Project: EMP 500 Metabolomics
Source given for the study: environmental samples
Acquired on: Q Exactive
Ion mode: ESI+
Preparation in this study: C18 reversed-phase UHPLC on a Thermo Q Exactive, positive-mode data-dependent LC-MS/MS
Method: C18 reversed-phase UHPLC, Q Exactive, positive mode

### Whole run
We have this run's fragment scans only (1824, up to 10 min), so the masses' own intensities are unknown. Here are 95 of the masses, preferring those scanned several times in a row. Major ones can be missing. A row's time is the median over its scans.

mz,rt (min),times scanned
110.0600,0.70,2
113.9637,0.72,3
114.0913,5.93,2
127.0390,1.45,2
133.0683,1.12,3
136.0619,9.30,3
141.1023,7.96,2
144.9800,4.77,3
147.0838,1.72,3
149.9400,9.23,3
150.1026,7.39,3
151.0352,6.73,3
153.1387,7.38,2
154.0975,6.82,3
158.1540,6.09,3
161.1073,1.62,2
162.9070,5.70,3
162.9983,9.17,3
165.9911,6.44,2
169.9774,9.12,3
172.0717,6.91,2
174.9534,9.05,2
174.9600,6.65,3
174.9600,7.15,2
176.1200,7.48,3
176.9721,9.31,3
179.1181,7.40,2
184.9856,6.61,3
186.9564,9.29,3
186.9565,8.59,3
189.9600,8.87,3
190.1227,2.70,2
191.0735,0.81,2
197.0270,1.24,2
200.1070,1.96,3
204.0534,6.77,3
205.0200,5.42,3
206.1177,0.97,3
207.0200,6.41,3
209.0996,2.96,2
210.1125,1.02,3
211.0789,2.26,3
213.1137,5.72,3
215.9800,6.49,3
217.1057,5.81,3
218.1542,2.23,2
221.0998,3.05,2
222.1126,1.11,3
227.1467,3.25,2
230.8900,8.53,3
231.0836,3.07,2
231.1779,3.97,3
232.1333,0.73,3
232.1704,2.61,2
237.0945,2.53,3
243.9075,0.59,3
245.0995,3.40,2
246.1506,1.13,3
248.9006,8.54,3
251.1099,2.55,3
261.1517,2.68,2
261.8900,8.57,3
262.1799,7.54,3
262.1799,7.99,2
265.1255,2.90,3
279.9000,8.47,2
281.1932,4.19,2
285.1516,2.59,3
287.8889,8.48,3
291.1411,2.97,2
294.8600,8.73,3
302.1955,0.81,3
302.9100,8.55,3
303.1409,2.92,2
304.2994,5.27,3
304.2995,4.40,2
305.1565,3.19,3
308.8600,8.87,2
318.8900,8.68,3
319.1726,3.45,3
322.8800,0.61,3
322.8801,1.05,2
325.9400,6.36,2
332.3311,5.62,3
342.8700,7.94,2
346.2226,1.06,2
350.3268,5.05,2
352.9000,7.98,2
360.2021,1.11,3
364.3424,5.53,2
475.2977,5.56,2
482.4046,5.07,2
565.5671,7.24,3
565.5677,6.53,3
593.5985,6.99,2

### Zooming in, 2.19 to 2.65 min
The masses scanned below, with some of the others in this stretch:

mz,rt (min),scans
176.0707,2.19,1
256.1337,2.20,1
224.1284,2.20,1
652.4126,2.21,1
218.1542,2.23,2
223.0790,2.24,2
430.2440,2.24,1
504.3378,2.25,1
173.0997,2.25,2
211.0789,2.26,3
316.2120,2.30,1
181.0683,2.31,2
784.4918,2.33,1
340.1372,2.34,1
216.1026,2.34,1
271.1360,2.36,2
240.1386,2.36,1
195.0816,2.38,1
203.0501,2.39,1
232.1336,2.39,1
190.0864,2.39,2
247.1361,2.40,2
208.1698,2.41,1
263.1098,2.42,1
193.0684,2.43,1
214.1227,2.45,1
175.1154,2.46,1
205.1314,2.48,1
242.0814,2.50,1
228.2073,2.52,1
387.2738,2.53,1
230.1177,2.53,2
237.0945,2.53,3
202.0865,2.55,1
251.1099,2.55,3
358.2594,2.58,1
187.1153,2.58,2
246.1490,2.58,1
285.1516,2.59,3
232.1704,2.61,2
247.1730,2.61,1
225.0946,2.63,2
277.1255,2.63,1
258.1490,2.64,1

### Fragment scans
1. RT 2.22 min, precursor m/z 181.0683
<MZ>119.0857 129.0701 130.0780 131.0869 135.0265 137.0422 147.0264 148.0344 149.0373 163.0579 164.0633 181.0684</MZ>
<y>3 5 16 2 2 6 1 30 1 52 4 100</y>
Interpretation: Composition C10H13OS+; not identified further. Estimated probability 0.99.

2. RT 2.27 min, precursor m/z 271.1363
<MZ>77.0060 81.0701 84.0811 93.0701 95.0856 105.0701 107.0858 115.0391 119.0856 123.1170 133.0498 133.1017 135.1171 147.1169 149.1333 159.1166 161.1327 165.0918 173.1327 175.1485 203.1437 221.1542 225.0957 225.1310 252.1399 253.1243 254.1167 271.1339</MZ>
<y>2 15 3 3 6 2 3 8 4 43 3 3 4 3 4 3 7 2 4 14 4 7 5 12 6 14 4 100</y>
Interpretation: Losses from the precursor: CH2O2 to 225.1310, C2H6O to 225.0957. Fragments with one fitting formula: 161.1327 C12H17+, 123.1170 C9H15+, 115.0391 C5H7O3+, 95.0856 C7H11+, 81.0701 C6H9+. Formula: undetermined. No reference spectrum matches.

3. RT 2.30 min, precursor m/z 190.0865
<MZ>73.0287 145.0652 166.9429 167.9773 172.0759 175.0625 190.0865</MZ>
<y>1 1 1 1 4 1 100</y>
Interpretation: Losses from the precursor: H2O to 172.0759, CH3NO to 145.0652. Ion C11H12NO2+, likely [M+H]+ of C11H11NO2; structure open. Estimated probability 0.77.
Structure candidates for C11H11NO2 [M+H]+, most likely first:
spiro[2H-isoindole-3,2'-oxolane]-1-one, O=C1NC2(CCCO2)c2ccccc21: 0.22
CC=Cc1cncc2c1C(=O)C(O)C2 (in silico): 0.03
not listed: 0.75

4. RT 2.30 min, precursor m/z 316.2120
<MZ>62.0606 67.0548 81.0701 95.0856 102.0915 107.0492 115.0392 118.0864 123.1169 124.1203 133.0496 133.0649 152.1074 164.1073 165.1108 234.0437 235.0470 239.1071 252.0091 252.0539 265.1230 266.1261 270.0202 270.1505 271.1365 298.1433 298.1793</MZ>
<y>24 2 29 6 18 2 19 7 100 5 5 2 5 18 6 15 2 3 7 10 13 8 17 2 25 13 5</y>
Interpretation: Ion C16H30NO5+, likely [M+H]+ of C16H29NO5; structure open. Estimated probability 0.82.
Structure candidates for C16H29NO5 [M+H]+, most likely first:
COC(=O)CCC(=O)OC1CC(C)(C)N(CCO)C(C)(C)C1 (in silico): 0.16
COC(=O)CCC(=O)OCCN1C(C)(C)CC(O)CC1(C)C: 0.06
not listed: 0.78

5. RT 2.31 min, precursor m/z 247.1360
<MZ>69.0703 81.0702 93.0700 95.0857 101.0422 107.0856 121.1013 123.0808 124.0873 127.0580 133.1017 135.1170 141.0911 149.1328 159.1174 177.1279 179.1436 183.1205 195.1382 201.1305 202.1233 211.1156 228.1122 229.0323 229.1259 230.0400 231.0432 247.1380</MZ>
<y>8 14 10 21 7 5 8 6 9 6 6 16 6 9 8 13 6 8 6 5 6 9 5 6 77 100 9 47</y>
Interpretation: Losses from the precursor: H2O to 229.1259. Tentative composition C12H23O3S+. Estimated probability 0.82.

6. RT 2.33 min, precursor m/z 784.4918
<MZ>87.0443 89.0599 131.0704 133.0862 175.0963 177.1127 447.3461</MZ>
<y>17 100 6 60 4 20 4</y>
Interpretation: Likely HO-PEG17-OH, OCCOCCOCCOCCOCCOCCOCCOCCOCCOCCOCCOCCOCCOCCOCCOCCOCCO (C34H70O18, [M+NH4]+). Estimated probability 0.87. Likely class: Organooxygen compounds.
Structure candidates for C34H70O18 [M+NH4]+, most likely first:
HO-PEG17-OH, OCCOCCOCCOCCOCCOCCOCCOCCOCCOCCOCCOCCOCCOCCOCCOCCOCCO: 0.87
not listed: 0.13

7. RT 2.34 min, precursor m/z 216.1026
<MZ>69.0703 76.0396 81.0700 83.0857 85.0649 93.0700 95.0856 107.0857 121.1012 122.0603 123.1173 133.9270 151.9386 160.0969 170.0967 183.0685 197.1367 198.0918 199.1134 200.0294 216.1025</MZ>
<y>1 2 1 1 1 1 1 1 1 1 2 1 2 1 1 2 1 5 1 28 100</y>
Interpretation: Losses from the precursor: H2O to 198.0918. Tentative composition C13H14NO2+. This scan alone may not settle the call.

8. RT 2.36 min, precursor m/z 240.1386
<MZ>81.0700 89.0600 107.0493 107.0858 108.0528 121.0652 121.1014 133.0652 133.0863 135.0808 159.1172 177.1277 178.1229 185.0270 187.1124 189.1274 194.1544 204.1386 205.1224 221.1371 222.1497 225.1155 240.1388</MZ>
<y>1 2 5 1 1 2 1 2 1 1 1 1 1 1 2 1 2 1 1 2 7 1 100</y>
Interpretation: Tentative composition C16H18NO+. This scan alone may not settle the call.

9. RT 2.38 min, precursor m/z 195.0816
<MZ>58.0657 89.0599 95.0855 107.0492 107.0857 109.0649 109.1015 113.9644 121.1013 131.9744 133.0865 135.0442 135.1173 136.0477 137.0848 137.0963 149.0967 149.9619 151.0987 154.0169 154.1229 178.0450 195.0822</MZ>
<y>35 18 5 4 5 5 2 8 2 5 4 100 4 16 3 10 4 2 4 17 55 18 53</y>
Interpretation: Composition C9H16NaOS+; not identified further. Another ion of the same compound would help confirm this.

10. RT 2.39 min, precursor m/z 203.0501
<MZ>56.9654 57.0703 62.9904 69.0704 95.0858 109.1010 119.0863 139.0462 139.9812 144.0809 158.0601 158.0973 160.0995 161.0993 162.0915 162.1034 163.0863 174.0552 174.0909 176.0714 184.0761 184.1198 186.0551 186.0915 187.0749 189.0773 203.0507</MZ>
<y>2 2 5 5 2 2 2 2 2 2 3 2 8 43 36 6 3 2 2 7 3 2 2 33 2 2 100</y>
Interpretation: Composition C10H12NaOS+; not identified further. Another ion of the same compound would help confirm this.

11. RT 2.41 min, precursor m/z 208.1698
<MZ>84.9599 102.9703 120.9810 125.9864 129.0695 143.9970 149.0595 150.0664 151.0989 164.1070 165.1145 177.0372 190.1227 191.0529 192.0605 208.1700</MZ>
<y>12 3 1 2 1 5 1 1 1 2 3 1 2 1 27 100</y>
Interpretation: Tentative composition C13H22NO+. Another ion of the same compound would help confirm this.

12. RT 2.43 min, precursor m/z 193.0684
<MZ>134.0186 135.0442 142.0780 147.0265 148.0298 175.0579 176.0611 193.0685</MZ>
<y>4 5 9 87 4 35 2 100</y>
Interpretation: Composition C11H13OS+; not identified further. Estimated probability 1.00. Likely class: Benzothiophenes.

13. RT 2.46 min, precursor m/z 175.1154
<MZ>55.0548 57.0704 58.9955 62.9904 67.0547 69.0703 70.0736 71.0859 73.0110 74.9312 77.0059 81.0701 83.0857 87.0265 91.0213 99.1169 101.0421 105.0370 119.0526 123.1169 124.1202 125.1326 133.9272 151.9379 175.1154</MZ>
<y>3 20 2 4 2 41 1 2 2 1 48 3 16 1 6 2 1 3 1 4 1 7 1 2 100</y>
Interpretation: Ion C9H19OS+, likely [M+H]+ of C9H18OS; structure open. Estimated probability 0.78.

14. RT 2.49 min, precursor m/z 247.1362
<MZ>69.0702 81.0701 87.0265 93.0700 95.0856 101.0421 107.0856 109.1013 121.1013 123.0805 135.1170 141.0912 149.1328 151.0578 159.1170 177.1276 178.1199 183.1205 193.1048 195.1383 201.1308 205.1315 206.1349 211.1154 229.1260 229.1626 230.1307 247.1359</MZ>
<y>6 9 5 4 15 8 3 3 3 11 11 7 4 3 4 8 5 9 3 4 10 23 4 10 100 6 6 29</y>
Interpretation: Losses from the precursor: H2O to 229.1260, 2 H2O to 211.1154, CH2O2 to 201.1308. Tentative composition C12H23O3S+. Estimated probability 0.82.

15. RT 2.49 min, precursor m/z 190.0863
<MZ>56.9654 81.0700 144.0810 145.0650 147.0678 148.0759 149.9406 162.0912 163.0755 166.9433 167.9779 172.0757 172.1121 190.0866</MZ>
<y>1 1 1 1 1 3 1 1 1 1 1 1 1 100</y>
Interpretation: Composition C11H12NO2+; not identified further. Estimated probability 0.98.

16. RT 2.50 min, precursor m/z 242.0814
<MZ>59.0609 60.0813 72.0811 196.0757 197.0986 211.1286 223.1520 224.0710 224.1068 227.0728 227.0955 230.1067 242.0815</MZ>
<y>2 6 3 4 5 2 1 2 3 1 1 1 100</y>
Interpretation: Losses from the precursor: H2O to 224.0710, CH2O2 to 196.0757. Tentative composition C14H12NO3+.

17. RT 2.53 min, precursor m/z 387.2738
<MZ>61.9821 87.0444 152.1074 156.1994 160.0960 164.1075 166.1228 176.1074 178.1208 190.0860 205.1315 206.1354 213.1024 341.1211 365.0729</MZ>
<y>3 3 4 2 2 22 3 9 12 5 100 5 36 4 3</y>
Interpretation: Tentative composition C20H36N4NaO2+. Estimated probability 0.78.

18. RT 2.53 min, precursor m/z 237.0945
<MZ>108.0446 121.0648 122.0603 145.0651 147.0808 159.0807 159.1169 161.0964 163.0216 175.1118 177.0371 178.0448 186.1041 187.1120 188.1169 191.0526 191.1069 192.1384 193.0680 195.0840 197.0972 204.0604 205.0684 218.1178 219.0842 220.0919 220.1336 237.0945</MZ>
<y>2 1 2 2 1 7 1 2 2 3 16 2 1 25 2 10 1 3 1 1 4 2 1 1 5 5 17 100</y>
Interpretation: Losses from the precursor: H2O to 219.0842, C2H6O to 191.0526. Tentative composition C13H17O2S+. Estimated probability 0.62.

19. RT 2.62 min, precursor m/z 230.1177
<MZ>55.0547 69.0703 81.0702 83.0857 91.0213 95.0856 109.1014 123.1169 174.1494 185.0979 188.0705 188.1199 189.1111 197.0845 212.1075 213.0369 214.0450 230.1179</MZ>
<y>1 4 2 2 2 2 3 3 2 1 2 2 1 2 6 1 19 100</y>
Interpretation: Losses from the precursor: H2O to 212.1075, C3H6 to 188.0705. Tentative composition C14H16NO2+.

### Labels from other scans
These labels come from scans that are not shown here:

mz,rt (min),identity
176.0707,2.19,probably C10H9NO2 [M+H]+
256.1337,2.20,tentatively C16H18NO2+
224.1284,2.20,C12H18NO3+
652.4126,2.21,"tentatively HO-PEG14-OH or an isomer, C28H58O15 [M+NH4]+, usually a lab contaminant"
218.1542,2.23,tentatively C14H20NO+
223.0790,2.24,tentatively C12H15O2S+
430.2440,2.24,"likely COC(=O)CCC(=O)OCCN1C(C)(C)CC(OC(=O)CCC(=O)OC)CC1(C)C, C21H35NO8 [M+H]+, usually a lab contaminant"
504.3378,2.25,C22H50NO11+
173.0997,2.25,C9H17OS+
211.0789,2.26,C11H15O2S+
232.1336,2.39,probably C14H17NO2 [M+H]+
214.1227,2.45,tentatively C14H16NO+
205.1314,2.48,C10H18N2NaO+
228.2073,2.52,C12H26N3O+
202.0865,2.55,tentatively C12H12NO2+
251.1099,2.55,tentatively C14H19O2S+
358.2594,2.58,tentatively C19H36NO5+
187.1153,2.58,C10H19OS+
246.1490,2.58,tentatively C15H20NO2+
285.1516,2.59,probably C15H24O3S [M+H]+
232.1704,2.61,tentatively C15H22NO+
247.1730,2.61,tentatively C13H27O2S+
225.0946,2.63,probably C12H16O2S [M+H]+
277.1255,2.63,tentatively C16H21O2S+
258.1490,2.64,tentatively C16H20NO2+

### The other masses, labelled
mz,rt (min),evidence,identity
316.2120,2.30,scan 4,probably C16H29NO5 [M+H]+
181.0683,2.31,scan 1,C10H13OS+
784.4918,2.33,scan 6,"likely HO-PEG17-OH, C34H70O18 [M+NH4]+, usually a lab contaminant"
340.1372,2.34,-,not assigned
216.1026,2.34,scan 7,tentatively C13H14NO2+
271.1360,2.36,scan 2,not assigned
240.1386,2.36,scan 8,tentatively C16H18NO+
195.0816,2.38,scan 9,probably C9H16NaOS+
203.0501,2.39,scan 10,probably C10H12NaOS+
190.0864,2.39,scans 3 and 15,probably C11H11NO2 [M+H]+
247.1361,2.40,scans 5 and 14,tentatively C12H23O3S+
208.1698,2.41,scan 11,tentatively C13H22NO+
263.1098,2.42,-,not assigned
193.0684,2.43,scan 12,C11H13OS+
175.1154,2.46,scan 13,probably C9H18OS [M+H]+
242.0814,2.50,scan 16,tentatively C14H12NO3+
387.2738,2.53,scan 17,tentatively C20H36N4NaO2+
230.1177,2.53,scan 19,tentatively C14H16NO2+
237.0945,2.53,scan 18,tentatively C13H17O2S+